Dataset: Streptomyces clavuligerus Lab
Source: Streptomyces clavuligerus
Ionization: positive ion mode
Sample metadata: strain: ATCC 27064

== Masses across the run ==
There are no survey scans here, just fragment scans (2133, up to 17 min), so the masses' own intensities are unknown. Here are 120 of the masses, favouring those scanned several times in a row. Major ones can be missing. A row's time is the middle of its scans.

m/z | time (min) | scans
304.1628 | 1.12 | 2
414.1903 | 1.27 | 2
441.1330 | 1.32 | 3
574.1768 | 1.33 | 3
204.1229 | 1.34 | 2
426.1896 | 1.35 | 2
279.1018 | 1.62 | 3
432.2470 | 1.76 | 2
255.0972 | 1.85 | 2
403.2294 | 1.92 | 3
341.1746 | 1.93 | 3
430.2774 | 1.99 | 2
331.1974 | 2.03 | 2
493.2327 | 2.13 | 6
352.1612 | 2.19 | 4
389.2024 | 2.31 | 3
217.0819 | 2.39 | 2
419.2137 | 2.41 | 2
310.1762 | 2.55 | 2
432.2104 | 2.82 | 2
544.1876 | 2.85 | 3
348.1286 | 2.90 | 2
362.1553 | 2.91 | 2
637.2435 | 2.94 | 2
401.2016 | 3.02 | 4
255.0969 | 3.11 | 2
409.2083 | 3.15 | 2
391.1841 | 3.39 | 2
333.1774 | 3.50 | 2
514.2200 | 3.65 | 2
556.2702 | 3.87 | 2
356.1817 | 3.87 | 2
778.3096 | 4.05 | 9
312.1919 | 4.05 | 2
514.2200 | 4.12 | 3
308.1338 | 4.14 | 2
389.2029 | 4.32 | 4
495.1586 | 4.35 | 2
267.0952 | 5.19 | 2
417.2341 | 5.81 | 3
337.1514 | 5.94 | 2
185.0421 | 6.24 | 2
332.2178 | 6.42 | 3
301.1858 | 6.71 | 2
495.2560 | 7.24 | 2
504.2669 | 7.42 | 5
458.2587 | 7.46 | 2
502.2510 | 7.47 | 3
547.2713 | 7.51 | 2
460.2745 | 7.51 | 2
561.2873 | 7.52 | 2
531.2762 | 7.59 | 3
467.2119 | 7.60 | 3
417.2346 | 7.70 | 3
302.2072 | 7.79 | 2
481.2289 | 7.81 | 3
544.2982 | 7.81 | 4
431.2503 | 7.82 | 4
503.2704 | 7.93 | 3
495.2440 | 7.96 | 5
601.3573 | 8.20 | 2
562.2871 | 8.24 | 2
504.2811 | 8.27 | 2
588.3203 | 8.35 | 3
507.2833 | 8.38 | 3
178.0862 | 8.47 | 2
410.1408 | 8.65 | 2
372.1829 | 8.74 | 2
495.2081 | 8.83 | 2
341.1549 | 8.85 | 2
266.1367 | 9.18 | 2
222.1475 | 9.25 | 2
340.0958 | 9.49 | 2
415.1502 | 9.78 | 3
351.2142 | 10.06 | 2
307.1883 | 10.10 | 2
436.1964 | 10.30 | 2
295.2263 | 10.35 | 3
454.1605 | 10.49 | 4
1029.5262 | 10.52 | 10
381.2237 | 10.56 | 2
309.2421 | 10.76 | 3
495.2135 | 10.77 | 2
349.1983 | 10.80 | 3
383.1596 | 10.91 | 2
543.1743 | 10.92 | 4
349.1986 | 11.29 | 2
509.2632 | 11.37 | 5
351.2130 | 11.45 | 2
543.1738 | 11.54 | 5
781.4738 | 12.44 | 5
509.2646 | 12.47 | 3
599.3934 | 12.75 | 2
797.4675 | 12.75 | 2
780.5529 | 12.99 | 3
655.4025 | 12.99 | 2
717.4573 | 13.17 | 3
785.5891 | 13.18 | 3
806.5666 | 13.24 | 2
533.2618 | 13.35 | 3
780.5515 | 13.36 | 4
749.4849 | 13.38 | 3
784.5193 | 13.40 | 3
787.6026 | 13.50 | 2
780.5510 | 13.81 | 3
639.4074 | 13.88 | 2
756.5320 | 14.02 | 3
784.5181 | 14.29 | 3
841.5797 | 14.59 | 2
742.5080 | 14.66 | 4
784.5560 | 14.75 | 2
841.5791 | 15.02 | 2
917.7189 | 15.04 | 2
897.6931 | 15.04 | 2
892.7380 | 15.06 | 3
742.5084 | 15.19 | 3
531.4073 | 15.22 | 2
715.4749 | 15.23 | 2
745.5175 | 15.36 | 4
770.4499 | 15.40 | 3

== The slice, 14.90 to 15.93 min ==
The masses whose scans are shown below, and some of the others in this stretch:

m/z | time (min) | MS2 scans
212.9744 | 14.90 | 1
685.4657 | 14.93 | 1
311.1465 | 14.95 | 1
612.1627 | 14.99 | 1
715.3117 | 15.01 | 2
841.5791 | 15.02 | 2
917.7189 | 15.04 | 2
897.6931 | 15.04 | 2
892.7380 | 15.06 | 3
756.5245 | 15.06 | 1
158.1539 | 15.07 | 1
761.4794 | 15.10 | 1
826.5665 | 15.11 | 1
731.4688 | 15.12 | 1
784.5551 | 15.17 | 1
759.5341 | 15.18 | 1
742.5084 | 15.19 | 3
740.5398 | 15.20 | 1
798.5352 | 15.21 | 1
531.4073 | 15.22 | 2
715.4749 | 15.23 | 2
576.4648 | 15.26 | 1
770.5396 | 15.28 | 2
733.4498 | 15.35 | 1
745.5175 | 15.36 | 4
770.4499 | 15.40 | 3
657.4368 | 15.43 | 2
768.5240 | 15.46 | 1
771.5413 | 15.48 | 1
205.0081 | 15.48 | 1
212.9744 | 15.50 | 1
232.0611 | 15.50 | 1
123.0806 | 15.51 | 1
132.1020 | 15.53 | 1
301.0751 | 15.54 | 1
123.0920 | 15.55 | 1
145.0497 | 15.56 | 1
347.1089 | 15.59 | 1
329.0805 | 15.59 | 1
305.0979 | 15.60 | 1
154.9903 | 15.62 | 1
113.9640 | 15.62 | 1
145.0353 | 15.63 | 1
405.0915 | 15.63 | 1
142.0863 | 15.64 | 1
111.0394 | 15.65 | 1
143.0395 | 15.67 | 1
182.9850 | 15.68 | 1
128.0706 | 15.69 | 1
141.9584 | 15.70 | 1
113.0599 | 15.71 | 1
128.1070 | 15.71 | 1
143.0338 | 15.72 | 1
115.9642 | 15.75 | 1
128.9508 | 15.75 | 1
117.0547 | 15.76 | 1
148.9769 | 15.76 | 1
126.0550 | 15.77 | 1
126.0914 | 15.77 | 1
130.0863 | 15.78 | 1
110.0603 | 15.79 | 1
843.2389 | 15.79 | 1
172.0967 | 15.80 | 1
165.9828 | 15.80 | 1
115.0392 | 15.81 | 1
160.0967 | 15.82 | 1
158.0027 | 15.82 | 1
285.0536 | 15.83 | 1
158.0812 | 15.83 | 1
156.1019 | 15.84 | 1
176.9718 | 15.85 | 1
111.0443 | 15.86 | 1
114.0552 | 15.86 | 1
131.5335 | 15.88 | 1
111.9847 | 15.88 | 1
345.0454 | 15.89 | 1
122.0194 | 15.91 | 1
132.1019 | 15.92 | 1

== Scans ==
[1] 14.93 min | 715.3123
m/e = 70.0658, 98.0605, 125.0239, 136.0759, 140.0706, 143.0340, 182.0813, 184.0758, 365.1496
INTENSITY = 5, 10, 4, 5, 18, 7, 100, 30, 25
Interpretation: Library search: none. Tentative formulas, best first: C29H51N2O18+, score 0.26. Fragments with one fitting formula: 143.0340 C6H7O4+, 140.0706 C7H10NO2+, 136.0759 C8H10NO+, 98.0605 C5H8NO+.

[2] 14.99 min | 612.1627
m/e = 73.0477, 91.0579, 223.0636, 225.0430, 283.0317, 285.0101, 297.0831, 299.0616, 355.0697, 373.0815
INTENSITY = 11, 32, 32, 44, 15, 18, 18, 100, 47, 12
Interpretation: Likely siloxane background ion.

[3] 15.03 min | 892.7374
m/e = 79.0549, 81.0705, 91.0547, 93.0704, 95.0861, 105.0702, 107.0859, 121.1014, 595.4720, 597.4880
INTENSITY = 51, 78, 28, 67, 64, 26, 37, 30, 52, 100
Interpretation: [M+NH4]+ of TG 54:8, C57H94O6 (rule-based lipid annotation).
Peak formulas, by exact mass:
79.0549 = C6H7+
81.0705 = C6H9+
91.0547 = C7H7+
93.0704 = C7H9+
95.0861 = C7H11+
105.0702 = C8H9+
107.0859 = C8H11+
121.1014 = C9H13+
595.4720 = C39H63O4+
597.4880 = C39H65O4+

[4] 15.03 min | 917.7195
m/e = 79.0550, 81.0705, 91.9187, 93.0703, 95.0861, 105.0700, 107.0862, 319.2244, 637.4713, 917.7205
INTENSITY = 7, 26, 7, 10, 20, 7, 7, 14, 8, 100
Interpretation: Best ion formula, uncertain: C57H98NaO7+.
Peak formulas, by exact mass:
79.0550 = C6H7+
81.0705 = C6H9+
93.0703 = C7H9+
95.0861 = C7H11+
105.0700 = C8H9+
107.0862 = C8H11+
319.2244 = C18H32NaO3+
917.7205 = precursor

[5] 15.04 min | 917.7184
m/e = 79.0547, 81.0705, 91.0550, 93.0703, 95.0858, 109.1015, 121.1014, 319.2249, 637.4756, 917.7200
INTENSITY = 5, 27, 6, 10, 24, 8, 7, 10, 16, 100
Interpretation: Best ion formula, uncertain: C57H98NaO7+.
Peak formulas, by exact mass:
79.0547 = C6H7+
81.0705 = C6H9+
91.0550 = C7H7+
93.0703 = C7H9+
95.0858 = C7H11+
109.1015 = C8H13+
121.1014 = C9H13+
319.2249 = C18H32NaO3+
917.7200 = precursor

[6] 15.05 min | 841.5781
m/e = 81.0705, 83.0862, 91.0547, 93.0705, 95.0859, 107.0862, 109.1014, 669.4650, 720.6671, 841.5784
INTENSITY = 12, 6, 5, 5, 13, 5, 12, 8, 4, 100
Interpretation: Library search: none. No formula scored well. Fragments with one fitting formula: 109.1014 C8H13+, 107.0862 C8H11+, 95.0859 C7H11+, 93.0705 C7H9+, 91.0547 C7H7+, 81.0705 C6H9+.

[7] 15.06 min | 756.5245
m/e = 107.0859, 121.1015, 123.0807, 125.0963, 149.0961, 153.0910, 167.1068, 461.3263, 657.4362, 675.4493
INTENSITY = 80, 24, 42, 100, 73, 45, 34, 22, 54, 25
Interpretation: [M+NH4]+ of C41H70O11; a weak lead is COCC1(O)OC(C2CC(C)C(C3(C)CCC(C4(C)CC(C)C5(OC(CC6CCC(C)C(C(C)C(=O)O)O6)CC(OC)C5C)O4)O3)O2)C(C)CC1C or something close to it.
Peak formulas, by exact mass:
107.0859 = C8H11+
121.1015 = C9H13+
123.0807 = C8H11O+
125.0963 = C8H13O+
149.0961 = C10H13O+
153.0910 = C9H13O2+
167.1068 = C10H15O2+
461.3263 = C28H45O5+
657.4362 = C39H61O8+
675.4493 = C39H63O9+

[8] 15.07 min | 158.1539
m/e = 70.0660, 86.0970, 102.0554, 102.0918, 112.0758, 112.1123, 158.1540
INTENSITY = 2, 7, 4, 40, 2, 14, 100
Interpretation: Likely formula C9H19NO ([M+H]+, ion C9H20NO+).
Chance of each structure for C9H19NO [M+H]+:
0.06 N,N-dibutylformamide, CCCCN(C=O)CCCC
0.04 N-(2-methylpropyl)pentanamide, CCCCC(=O)NCC(C)C
0.90 none of these
Peak formulas, by exact mass:
70.0660 = C4H8N+ (C5H12O lost)
86.0970 = C5H12N+ (C4H8O lost)
102.0918 = C5H12NO+ (C4H8 lost)
112.1123 = C7H14N+ (C2H6O lost)
158.1540 = precursor

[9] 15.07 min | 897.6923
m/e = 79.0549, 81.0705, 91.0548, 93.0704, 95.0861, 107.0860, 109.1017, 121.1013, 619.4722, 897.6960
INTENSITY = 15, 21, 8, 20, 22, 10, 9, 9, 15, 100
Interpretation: Elutes with scan 3, and together they fit one molecule, C57H94O6, as [M+NH4]+ there and [M+Na]+ here. The ion is then C57H94NaO6+.
Peak formulas, by exact mass:
79.0549 = C6H7+
81.0705 = C6H9+
91.0548 = C7H7+
93.0704 = C7H9+
95.0861 = C7H11+
107.0860 = C8H11+
109.1017 = C8H13+
121.1013 = C9H13+
897.6960 = precursor

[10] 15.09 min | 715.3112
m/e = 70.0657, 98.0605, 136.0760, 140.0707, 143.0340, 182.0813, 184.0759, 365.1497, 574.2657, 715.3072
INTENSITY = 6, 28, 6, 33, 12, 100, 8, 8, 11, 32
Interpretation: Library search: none. No formula scored well. Fragments with one fitting formula: 143.0340 C6H7O4+, 140.0707 C7H10NO2+, 136.0760 C8H10NO+, 98.0605 C5H8NO+, 70.0657 C4H8N+.

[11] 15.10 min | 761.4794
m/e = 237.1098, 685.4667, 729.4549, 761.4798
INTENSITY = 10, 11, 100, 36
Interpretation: Elutes with scan 7, and the two masses fit one molecule, C41H70O11, as [M+NH4]+ there and [M+Na]+ here. Without that clue: [M+Na]+ of C41H70O11; a weak lead is COC1CC(CC2CCC(C)C(C(C)C(=O)O)O2)OC2(OC(C)(C3CCC(C)(C4OC(C5OC(CO)(OC)C(C)CC5C)CC4C)O3)CC2C)C1C or something close to it.
Chance of each structure for C41H70O11 [M+Na]+:
0.09 COC1CC(CC2CCC(C)C(C(C)C(=O)O)O2)OC2(OC(C)(C3CCC(C)(C4OC(C5OC(CO)(OC)C(C)CC5C)CC4C)O3)CC2C)C1C
0.04 COC1CC(CC2CCC(C)C(C(C)C(=O)O)O2)OC2(OC(C)(C3CCC(C)(C4OC(C5OC(OC)(OC)C(C)CC5C)CC4C)O3)CC2C)C1C (in silico)
0.87 none of these
Peak formulas, by exact mass:
237.1098 = C11H18NaO4+
685.4667 = C39H66NaO8+ (C2H4O3 lost)
729.4549 = C40H66NaO10+ (CH4O lost)
761.4798 = precursor

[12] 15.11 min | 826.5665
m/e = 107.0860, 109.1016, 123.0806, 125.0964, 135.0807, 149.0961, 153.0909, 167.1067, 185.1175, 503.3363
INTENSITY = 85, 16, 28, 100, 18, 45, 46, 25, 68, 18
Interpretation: [M+NH4]+ of C45H76O12; a weak lead is COC1CC(CC2CCC(C)C(C(C)C(=O)O)O2)OC2(OC(C)(C3CCC(C)(C4OC(C5OC(COC(=O)C(C)C)(OC)C(C)CC5C)CC4C)O3)CC2C)C1C or something close to it.
Chance of each structure for C45H76O12 [M+NH4]+:
0.18 COC1CC(CC2CCC(C)C(C(C)C(=O)O)O2)OC2(OC(C)(C3CCC(C)(C4OC(C5OC(COC(=O)C(C)C)(OC)C(C)CC5C)CC4C)O3)CC2C)C1C
0.03 COC(=O)C(C)C1OC(CC2CC(OC)C(C)C3(O2)OC(C)(C2CCC(C)(C4OC(C5OC(O)(COC(=O)C(C)C)C(C)CC5C)CC4C)O2)CC3C)CCC1C (in silico)
0.79 none of these
Peak formulas, by exact mass:
107.0860 = C8H11+
109.1016 = C8H13+
123.0806 = C8H11O+
125.0964 = C8H13O+
135.0807 = C9H11O+
149.0961 = C10H13O+
153.0909 = C9H13O2+
167.1067 = C10H15O2+
185.1175 = C10H17O3+
503.3363 = C30H47O6+

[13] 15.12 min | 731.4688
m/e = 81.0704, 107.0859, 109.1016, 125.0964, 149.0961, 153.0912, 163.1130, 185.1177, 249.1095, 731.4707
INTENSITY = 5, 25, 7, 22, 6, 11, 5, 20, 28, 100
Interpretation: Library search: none. No formula scored well. Fragments with one fitting formula: 153.0912 C9H13O2+, 149.0961 C10H13O+, 125.0964 C8H13O+, 109.1016 C8H13+, 107.0859 C8H11+, 81.0704 C6H9+.

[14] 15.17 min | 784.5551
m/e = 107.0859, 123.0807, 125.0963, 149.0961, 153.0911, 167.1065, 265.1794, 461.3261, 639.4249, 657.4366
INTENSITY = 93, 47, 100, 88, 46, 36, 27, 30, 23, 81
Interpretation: Likely formula C43H74O11 ([M+NH4]+, ion C43H78NO11+).
Peak formulas, by exact mass:
107.0859 = C8H11+
123.0807 = C8H11O+
125.0963 = C8H13O+
149.0961 = C10H13O+
153.0911 = C9H13O2+
167.1065 = C10H15O2+
461.3261 = C28H45O5+

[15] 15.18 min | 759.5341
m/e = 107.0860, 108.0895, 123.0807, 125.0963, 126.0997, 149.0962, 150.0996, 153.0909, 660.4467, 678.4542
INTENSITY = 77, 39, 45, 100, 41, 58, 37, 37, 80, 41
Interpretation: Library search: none. No formula scored well. Fragments with one fitting formula: 149.0962 C10H13O+, 125.0963 C8H13O+, 123.0807 C8H11O+, 107.0860 C8H11+.

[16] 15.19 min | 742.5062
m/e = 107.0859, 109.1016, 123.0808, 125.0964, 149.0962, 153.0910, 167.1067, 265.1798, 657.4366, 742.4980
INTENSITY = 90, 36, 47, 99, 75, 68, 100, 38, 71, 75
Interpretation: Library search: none. No formula scored well. Fragments with one fitting formula: 149.0962 C10H13O+, 125.0964 C8H13O+, 123.0808 C8H11O+, 109.1016 C8H13+, 107.0859 C8H11+.

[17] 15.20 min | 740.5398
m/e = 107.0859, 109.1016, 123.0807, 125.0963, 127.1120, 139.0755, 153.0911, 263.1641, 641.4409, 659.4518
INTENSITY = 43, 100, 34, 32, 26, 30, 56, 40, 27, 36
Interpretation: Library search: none. No formula scored well. Fragments with one fitting formula: 127.1120 C8H15O+, 125.0963 C8H13O+, 123.0807 C8H11O+, 109.1016 C8H13+, 107.0859 C8H11+.

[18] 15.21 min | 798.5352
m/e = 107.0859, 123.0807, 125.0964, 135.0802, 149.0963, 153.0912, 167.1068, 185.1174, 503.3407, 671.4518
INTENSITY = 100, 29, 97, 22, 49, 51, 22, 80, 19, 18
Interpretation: [M+NH4]+ of C43H72O12; a weak lead is COC(=O)C(C)C1OC(CC2CC(OC)C(C)C3(O2)OC(C)(C2CCC(C)(C4OC(C5OC(O)(COC(C)=O)C(C)CC5C)CC4C)O2)CC3C)CCC1C or something close to it.
Chance of each structure for C43H72O12 [M+NH4]+:
0.27 COC(=O)C(C)C1OC(CC2CC(OC)C(C)C3(O2)OC(C)(C2CCC(C)(C4OC(C5OC(O)(COC(C)=O)C(C)CC5C)CC4C)O2)CC3C)CCC1C
0.03 COC1CC(CC2CCC(C)C(C(C)C(=O)O)O2)OC2(OC(C)(C3CCC(C)(C4OC(C5OC(COC(C)=O)(OC)C(C)CC5C)CC4C)O3)CC2C)C1C (in silico)
0.70 none of these
Peak formulas, by exact mass:
107.0859 = C8H11+
123.0807 = C8H11O+
125.0964 = C8H13O+
135.0802 = C9H11O+
149.0963 = C10H13O+
153.0912 = C9H13O2+
167.1068 = C10H15O2+
185.1174 = C10H17O3+
671.4518 = C40H63O8+

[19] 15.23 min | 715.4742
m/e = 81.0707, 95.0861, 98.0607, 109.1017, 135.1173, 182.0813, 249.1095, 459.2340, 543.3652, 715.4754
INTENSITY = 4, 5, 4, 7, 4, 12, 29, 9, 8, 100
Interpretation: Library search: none. No formula scored well. Fragments with one fitting formula: 135.1173 C10H15+, 109.1017 C8H13+, 98.0607 C5H8NO+, 95.0861 C7H11+.

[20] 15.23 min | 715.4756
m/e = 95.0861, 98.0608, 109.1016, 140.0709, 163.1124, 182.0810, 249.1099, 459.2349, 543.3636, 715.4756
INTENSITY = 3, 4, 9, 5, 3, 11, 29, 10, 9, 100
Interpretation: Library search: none. No formula scored well. Fragments with one fitting formula: 163.1124 C11H15O+, 140.0709 C7H10NO2+, 109.1016 C8H13+, 95.0861 C7H11+.

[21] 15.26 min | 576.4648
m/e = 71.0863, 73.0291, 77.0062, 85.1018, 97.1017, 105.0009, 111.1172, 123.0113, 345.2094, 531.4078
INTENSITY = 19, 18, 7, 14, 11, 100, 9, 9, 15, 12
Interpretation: Likely formula C32H62O5S ([M+NH4]+, ion C32H66NO5S+).
Chance of each structure for C32H62O5S [M+NH4]+:
0.20 CCCCCCCCCCCCCCOC(=O)CCS(=O)CCC(=O)OCCCCCCCCCCCC (in silico)
0.80 none of these
Peak formulas, by exact mass:
71.0863 = C5H11+
73.0291 = C3H5O2+
77.0062 = C2H5OS+
85.1018 = C6H13+
97.1017 = C7H13+
105.0009 = C3H5O2S+
111.1172 = C8H15+
123.0113 = C3H7O3S+
531.4078 = C30H59O5S+ (C2H7N lost)

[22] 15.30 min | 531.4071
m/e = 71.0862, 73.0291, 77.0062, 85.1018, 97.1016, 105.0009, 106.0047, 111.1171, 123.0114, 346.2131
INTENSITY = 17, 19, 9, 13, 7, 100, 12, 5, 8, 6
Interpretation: Level 3: C30H58O5S | [M+H]+ | CCCCCCCCCCCCOC(=O)CCSCCC(=O)OCCCCCCC(O)CCCCC or isomer Chain isomers are possible.
Peak formulas, by exact mass:
71.0862 = C5H11+
73.0291 = C3H5O2+
77.0062 = C2H5OS+
85.1018 = C6H13+
97.1016 = C7H13+
105.0009 = C3H5O2S+
111.1171 = C8H15+
123.0114 = C3H7O3S+

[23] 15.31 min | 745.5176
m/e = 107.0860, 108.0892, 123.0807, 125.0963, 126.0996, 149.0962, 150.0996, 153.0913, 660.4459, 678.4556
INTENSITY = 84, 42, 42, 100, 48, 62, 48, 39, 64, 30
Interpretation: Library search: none. No formula scored well. Fragments with one fitting formula: 153.0913 C9H13O2+, 149.0962 C10H13O+, 125.0963 C8H13O+, 123.0807 C8H11O+, 107.0860 C8H11+.

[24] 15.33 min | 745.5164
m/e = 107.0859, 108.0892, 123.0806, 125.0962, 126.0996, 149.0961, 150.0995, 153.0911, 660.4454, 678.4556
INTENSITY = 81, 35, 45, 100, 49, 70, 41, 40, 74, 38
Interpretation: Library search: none. No formula scored well. Fragments with one fitting formula: 149.0961 C10H13O+, 125.0962 C8H13O+, 123.0806 C8H11O+, 107.0859 C8H11+.

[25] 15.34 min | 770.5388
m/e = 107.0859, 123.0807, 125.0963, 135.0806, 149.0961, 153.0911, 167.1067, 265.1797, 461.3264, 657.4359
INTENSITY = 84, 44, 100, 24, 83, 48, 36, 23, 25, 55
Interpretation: Likely formula C42H72O11 ([M+NH4]+, ion C42H76NO11+).
Peak formulas, by exact mass:
107.0859 = C8H11+
123.0807 = C8H11O+
125.0963 = C8H13O+
135.0806 = C9H11O+
149.0961 = C10H13O+
153.0911 = C9H13O2+
167.1067 = C10H15O2+
265.1797 = C16H25O3+
461.3264 = C28H45O5+
657.4359 = C39H61O8+

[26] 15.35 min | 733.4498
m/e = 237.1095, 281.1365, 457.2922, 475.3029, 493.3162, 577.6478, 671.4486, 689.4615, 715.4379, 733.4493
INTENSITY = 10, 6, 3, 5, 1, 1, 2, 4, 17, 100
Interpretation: Likely formula C39H66O11 ([M+Na]+, ion C39H66NaO11+).
Chance of each structure for C39H66O11 [M+Na]+:
0.19 O-Demethylabierixin, CC(=CC(C)C(=O)O)CCC(O)CC1CC(O)C(C)C2(O1)OC(C)(C1CCC(C)(C3OC(C4OC(O)(CO)C(C)CC4C)CC3C)O1)CC2C
0.14 CC1CC(C)C(O)(CO)OC1C1CC(C)C(C2(C)CCC(C3(C)CC(C)C4(OC(CC5CCC(C)C(C(C)C(=O)O)O5)CC(O)C4C)O3)O2)O1 (in silico)
0.67 none of these
Peak formulas, by exact mass:
237.1095 = C11H18NaO4+
281.1365 = C13H22NaO5+
457.2922 = C26H42NaO5+
475.3029 = C26H44NaO6+
493.3162 = C28H45O7+
689.4615 = C38H66NaO9+ (CO2 lost)
733.4493 = precursor

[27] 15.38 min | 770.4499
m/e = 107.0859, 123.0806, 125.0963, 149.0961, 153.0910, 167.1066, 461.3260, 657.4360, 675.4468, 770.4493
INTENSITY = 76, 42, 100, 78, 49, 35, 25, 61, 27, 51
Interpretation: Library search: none. No formula scored well. Fragments with one fitting formula: 149.0961 C10H13O+, 125.0963 C8H13O+, 123.0806 C8H11O+, 107.0859 C8H11+.

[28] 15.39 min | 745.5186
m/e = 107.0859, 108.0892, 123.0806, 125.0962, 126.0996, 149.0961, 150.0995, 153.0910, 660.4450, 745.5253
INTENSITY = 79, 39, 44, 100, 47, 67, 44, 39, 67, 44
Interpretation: Best ion formula, uncertain: C39H73N2O11+. This ion alone may not settle the call.
Peak formulas, by exact mass:
107.0859 = C8H11+
123.0806 = C8H11O+
125.0962 = C8H13O+
149.0961 = C10H13O+
153.0910 = C9H13O2+
660.4450 = C35H64O11+•
745.5253 = precursor

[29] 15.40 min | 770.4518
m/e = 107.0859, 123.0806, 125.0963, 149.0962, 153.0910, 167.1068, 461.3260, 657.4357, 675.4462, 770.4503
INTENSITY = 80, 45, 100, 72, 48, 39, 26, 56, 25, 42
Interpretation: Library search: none. No formula scored well. Fragments with one fitting formula: 149.0962 C10H13O+, 125.0963 C8H13O+, 123.0806 C8H11O+, 107.0859 C8H11+.

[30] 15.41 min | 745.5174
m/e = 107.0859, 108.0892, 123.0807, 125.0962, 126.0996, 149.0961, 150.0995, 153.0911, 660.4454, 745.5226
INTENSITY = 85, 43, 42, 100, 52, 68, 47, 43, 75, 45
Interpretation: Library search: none. No formula scored well. Fragments with one fitting formula: 149.0961 C10H13O+, 125.0962 C8H13O+, 123.0807 C8H11O+, 107.0859 C8H11+.

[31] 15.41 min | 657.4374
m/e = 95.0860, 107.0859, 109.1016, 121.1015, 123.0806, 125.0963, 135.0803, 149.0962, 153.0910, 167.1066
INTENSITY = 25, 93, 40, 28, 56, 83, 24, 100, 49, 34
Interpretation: [M+H]+ of C39H60O8; a weak lead is C=CC=CCCC1OC2CCC3(C)OC4C(O)CC5(C)OC(CCC=C(C)C(C)=CC=O)C(C)CC5OC4CC3OC2CCC1(C)O or something close to it.
Chance of each structure for C39H60O8 [M+H]+:
0.24 C=CC=CCCC1OC2CCC3(C)OC4C(O)CC5(C)OC(CCC=C(C)C(C)=CC=O)C(C)CC5OC4CC3OC2CCC1(C)O
0.10 C=CC=CCCC1CC(C)(O)CC2OC3CC4OC5CC(C)C(CCC=C(C)C(C)=CC=O)OC5(C)CC(O)C4OC3(C)CCC2O1
0.66 none of these
Peak formulas, by exact mass:
95.0860 = C7H11+
107.0859 = C8H11+
109.1016 = C8H13+
121.1015 = C9H13+
123.0806 = C8H11O+
125.0963 = C8H13O+
135.0803 = C9H11O+
149.0962 = C10H13O+
153.0910 = C9H13O2+
167.1066 = C10H15O2+

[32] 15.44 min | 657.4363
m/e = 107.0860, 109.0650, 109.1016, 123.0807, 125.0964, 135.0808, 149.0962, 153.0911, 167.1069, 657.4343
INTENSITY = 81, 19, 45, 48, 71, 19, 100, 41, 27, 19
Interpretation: Best ion formula, uncertain: C39H61O8+.
Peak formulas, by exact mass:
107.0860 = C8H11+
109.0650 = C7H9O+
109.1016 = C8H13+
123.0807 = C8H11O+
125.0964 = C8H13O+
135.0808 = C9H11O+
149.0962 = C10H13O+
153.0911 = C9H13O2+
167.1069 = C10H15O2+
657.4343 = precursor

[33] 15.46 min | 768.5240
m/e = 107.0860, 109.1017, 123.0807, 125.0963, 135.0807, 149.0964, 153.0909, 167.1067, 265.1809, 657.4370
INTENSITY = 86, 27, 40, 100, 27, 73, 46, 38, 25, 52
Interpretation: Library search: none. No formula scored well. Fragments with one fitting formula: 149.0964 C10H13O+, 135.0807 C9H11O+, 125.0963 C8H13O+, 123.0807 C8H11O+, 109.1017 C8H13+, 107.0860 C8H11+.

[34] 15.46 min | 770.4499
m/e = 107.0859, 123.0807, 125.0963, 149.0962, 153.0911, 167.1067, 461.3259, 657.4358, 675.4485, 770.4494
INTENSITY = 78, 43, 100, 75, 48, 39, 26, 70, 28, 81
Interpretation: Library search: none. No formula scored well. Fragments with one fitting formula: 149.0962 C10H13O+, 125.0963 C8H13O+, 123.0807 C8H11O+, 107.0859 C8H11+.

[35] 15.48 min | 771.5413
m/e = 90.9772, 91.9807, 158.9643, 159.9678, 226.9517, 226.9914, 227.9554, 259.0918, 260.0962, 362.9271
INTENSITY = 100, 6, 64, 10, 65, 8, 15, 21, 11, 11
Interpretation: Best ion formula, uncertain: C42H76NO11+. What was isolated is the M+1 isotope of that ion.

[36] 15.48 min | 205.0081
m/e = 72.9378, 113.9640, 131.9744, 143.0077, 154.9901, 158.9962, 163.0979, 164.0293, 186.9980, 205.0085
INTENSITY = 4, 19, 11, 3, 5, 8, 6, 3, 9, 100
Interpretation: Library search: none. No formula scored well. Neutral losses: H2O to 186.9980.

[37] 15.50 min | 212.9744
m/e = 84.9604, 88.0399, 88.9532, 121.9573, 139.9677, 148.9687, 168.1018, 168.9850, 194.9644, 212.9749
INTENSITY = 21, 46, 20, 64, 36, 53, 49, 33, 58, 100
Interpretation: Likely inorganic or metal-containing ion.

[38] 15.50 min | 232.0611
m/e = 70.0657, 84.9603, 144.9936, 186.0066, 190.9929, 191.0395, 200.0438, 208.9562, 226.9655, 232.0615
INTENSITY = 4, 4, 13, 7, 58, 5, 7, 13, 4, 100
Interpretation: Best ion formula, uncertain: C7H15NNaO4S+. This spectrum alone may not be enough to confirm it.

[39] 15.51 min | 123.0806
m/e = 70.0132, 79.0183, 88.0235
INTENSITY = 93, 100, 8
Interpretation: Likely formula C8H10O ([M+H]+, ion C8H11O+).
Chance of each structure for C8H10O [M+H]+:
0.11 4-Methylbenzyl alcohol, Cc1ccc(CO)cc1
0.05 2-Methylbenzyl alcohol, Cc1ccccc1CO
0.05 2-Phenylethanol, OCCc1ccccc1
0.04 Benzyl methyl ether, COCc1ccccc1
0.04 1-Phenylethanol, CC(O)c1ccccc1
0.71 none of these
Peak formulas, by exact mass:
79.0183 = C5H3O+ (C3H8 lost)

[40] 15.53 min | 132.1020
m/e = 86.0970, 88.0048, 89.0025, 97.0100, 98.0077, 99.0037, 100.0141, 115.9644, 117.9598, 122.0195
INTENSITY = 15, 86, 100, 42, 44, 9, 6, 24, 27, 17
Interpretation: The ion is C6H14NO2+. Much of the strong signal is not assigned to this ion.

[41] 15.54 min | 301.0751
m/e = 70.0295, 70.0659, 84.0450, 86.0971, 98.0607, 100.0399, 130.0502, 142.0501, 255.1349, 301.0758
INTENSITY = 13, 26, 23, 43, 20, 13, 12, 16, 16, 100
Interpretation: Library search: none. No formula scored well. Fragments with one fitting formula: 100.0399 C4H6NO2+, 98.0607 C5H8NO+, 86.0971 C5H12N+, 84.0450 C4H6NO+.

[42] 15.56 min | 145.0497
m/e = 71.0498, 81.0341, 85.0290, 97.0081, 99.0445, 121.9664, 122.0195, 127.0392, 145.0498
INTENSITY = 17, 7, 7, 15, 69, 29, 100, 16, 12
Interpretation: The ion is C6H9O4+. This ion alone may not settle the call. Much of the strong signal is not assigned to this ion.

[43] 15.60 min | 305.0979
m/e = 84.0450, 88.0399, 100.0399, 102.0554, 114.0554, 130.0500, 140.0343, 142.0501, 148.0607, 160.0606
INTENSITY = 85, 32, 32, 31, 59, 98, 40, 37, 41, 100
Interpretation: The ion is C11H17N2O8+. Class: Carboxylic acids and derivatives.
Peak formulas, by exact mass:
84.0450 = C4H6NO+
88.0399 = C3H6NO2+
100.0399 = C4H6NO2+
102.0554 = C4H8NO2+
114.0554 = C5H8NO2+
130.0500 = C5H8NO3+
140.0343 = C6H6NO3+
142.0501 = C6H8NO3+
148.0607 = C5H10NO4+
160.0606 = C6H10NO4+

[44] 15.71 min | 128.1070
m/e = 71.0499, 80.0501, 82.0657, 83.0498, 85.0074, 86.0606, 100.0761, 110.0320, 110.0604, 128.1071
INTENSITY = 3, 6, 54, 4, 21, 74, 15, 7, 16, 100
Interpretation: The ion is C7H14NO+.
Peak formulas, by exact mass:
71.0499 = C4H7O+ (C3H7N lost)
80.0501 = C5H6N+
82.0657 = C5H8N+ (C2H6O lost)
83.0498 = C5H7O+ (C2H7N lost)
86.0606 = C4H8NO+ (C3H6 lost)
100.0761 = C5H10NO+ (C2H4 lost)
128.1071 = precursor

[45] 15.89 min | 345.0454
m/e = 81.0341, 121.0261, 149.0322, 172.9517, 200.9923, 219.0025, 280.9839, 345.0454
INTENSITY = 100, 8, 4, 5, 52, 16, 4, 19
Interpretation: Neutral formula C10H15N2O8P ([M+Na]+); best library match Thymidine 5'-monophosphate, SMILES OP(=O)(O)OCC1OC(n2cc(C)c(=O)[nH]c2=O)CC1O. Class: Nucleosides, nucleotides, and analogues > Pyrimidine nucleotides.
Peak formulas, by exact mass:
81.0341 = C5H5O+
121.0261 = C5H6NaO2+
149.0322 = C5H6N2NaO2+
200.9923 = C5H7NaO5P+
345.0454 = precursor

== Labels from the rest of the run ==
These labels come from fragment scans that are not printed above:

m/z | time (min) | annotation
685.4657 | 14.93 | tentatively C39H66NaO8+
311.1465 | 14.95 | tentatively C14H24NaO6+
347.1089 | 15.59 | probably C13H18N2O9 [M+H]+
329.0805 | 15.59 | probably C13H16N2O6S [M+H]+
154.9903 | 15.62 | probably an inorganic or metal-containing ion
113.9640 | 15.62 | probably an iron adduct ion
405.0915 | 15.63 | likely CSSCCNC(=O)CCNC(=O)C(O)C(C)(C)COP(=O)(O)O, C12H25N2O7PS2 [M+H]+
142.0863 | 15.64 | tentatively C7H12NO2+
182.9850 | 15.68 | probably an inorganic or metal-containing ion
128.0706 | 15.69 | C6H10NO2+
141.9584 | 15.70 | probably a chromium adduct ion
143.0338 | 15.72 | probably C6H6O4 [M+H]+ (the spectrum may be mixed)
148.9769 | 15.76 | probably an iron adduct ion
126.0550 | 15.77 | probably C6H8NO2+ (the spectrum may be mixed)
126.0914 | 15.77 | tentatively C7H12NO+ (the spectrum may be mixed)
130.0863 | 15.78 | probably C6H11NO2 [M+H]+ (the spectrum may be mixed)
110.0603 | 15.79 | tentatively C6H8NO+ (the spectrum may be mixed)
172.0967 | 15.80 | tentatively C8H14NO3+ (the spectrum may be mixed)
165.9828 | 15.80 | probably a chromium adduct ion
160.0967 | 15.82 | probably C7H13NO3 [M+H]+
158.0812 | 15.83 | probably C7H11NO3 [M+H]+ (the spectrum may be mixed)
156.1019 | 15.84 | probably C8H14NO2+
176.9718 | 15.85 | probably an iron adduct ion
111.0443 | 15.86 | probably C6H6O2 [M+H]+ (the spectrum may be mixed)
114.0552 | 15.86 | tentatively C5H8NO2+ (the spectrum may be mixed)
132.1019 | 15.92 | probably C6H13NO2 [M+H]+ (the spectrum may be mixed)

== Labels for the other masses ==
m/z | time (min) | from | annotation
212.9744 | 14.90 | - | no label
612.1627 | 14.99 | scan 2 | probably a siloxane background ion
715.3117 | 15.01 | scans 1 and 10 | no label
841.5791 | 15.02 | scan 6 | no label
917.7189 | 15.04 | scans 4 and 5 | tentatively C57H98NaO7+
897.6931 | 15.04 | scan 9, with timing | probably [M+Na]+ of the molecule that gives 892.7380 (TG 54:8)
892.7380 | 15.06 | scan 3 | TG 54:8, C57H94O6 [M+NH4]+
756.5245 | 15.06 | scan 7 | tentatively COCC1(O)OC(C2CC(C)C(C3(C)CCC(C4(C)CC(C)C5(OC(CC6CCC(C)C(C(C)C(=O)O)O6)CC(OC)C5C)O4)O3)O2)C(C)CC1C or an isomer, C41H70O11 [M+NH4]+
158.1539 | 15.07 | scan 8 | probably C9H19NO [M+H]+
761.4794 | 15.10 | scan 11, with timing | tentatively COC1CC(CC2CCC(C)C(C(C)C(=O)O)O2)OC2(OC(C)(C3CCC(C)(C4OC(C5OC(CO)(OC)C(C)CC5C)CC4C)O3)CC2C)C1C or an isomer, C41H70O11 [M+Na]+, though it may just be [M+Na]+ of the molecule that gives 756.5245 (C41H70O11)
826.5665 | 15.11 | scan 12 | tentatively COC1CC(CC2CCC(C)C(C(C)C(=O)O)O2)OC2(OC(C)(C3CCC(C)(C4OC(C5OC(COC(=O)C(C)C)(OC)C(C)CC5C)CC4C)O3)CC2C)C1C or an isomer, C45H76O12 [M+NH4]+
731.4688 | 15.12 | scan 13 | no label
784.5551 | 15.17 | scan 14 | probably C43H74O11 [M+NH4]+
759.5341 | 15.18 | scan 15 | no label
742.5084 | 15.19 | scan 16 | no label
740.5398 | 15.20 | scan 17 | no label
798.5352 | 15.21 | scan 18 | tentatively COC(=O)C(C)C1OC(CC2CC(OC)C(C)C3(O2)OC(C)(C2CCC(C)(C4OC(C5OC(O)(COC(C)=O)C(C)CC5C)CC4C)O2)CC3C)CCC1C or an isomer, C43H72O12 [M+NH4]+
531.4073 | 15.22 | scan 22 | tentatively CCCCCCCCCCCCOC(=O)CCSCCC(=O)OCCCCCCC(O)CCCCC or an isomer, C30H58O5S [M+H]+, usually a lab contaminant
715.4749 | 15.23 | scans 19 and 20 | no label
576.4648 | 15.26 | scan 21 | probably C32H62O5S [M+NH4]+
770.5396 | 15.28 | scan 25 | probably C42H72O11 [M+NH4]+
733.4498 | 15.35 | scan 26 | probably C39H66O11 [M+Na]+
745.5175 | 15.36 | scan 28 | tentatively C39H73N2O11+
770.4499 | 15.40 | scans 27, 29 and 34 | no label
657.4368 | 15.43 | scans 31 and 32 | tentatively C=CC=CCCC1OC2CCC3(C)OC4C(O)CC5(C)OC(CCC=C(C)C(C)=CC=O)C(C)CC5OC4CC3OC2CCC1(C)O or an isomer, C39H60O8 [M+H]+
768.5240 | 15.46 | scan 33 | no label
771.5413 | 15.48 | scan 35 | perhaps an isotope peak of C42H76NO11+
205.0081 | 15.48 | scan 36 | no label
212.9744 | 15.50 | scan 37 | probably an inorganic or metal-containing ion
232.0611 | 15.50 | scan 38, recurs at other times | tentatively C7H15NNaO4S+ (perhaps background, or a peak's tail)
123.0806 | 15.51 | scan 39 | probably C8H10O [M+H]+
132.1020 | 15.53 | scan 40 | probably C6H14NO2+ (the spectrum may be mixed)
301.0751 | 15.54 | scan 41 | no label
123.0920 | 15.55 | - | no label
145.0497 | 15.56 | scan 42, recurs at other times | probably C6H9O4+ (the spectrum may be mixed) (perhaps background, or a peak's tail)
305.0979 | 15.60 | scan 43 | C11H17N2O8+
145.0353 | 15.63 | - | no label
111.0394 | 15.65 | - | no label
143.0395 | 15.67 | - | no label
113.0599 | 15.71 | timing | probably [M+H-NH3]+ of the molecule that gives 130.0863 (C6H11NO2)
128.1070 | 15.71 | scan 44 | C7H14NO+
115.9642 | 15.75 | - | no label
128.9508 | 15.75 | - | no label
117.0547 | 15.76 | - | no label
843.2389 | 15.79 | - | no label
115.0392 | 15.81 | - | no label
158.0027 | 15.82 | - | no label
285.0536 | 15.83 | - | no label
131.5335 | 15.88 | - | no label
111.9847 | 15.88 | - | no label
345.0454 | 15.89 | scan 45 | putatively Thymidine 5'-monophosphate, C10H15N2O8P [M+Na]+
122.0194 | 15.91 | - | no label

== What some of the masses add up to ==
- At 15.06 min, 2 masses probably come from one molecule, TG 54:8 (C57H94O6): 892.7380 [M+NH4]+ and 897.6931 [M+Na]+.
- At 15.78 min, 2 masses probably come from one molecule, C6H11NO2: 130.0863 [M+H]+ and 113.0599 [M+H-NH3]+.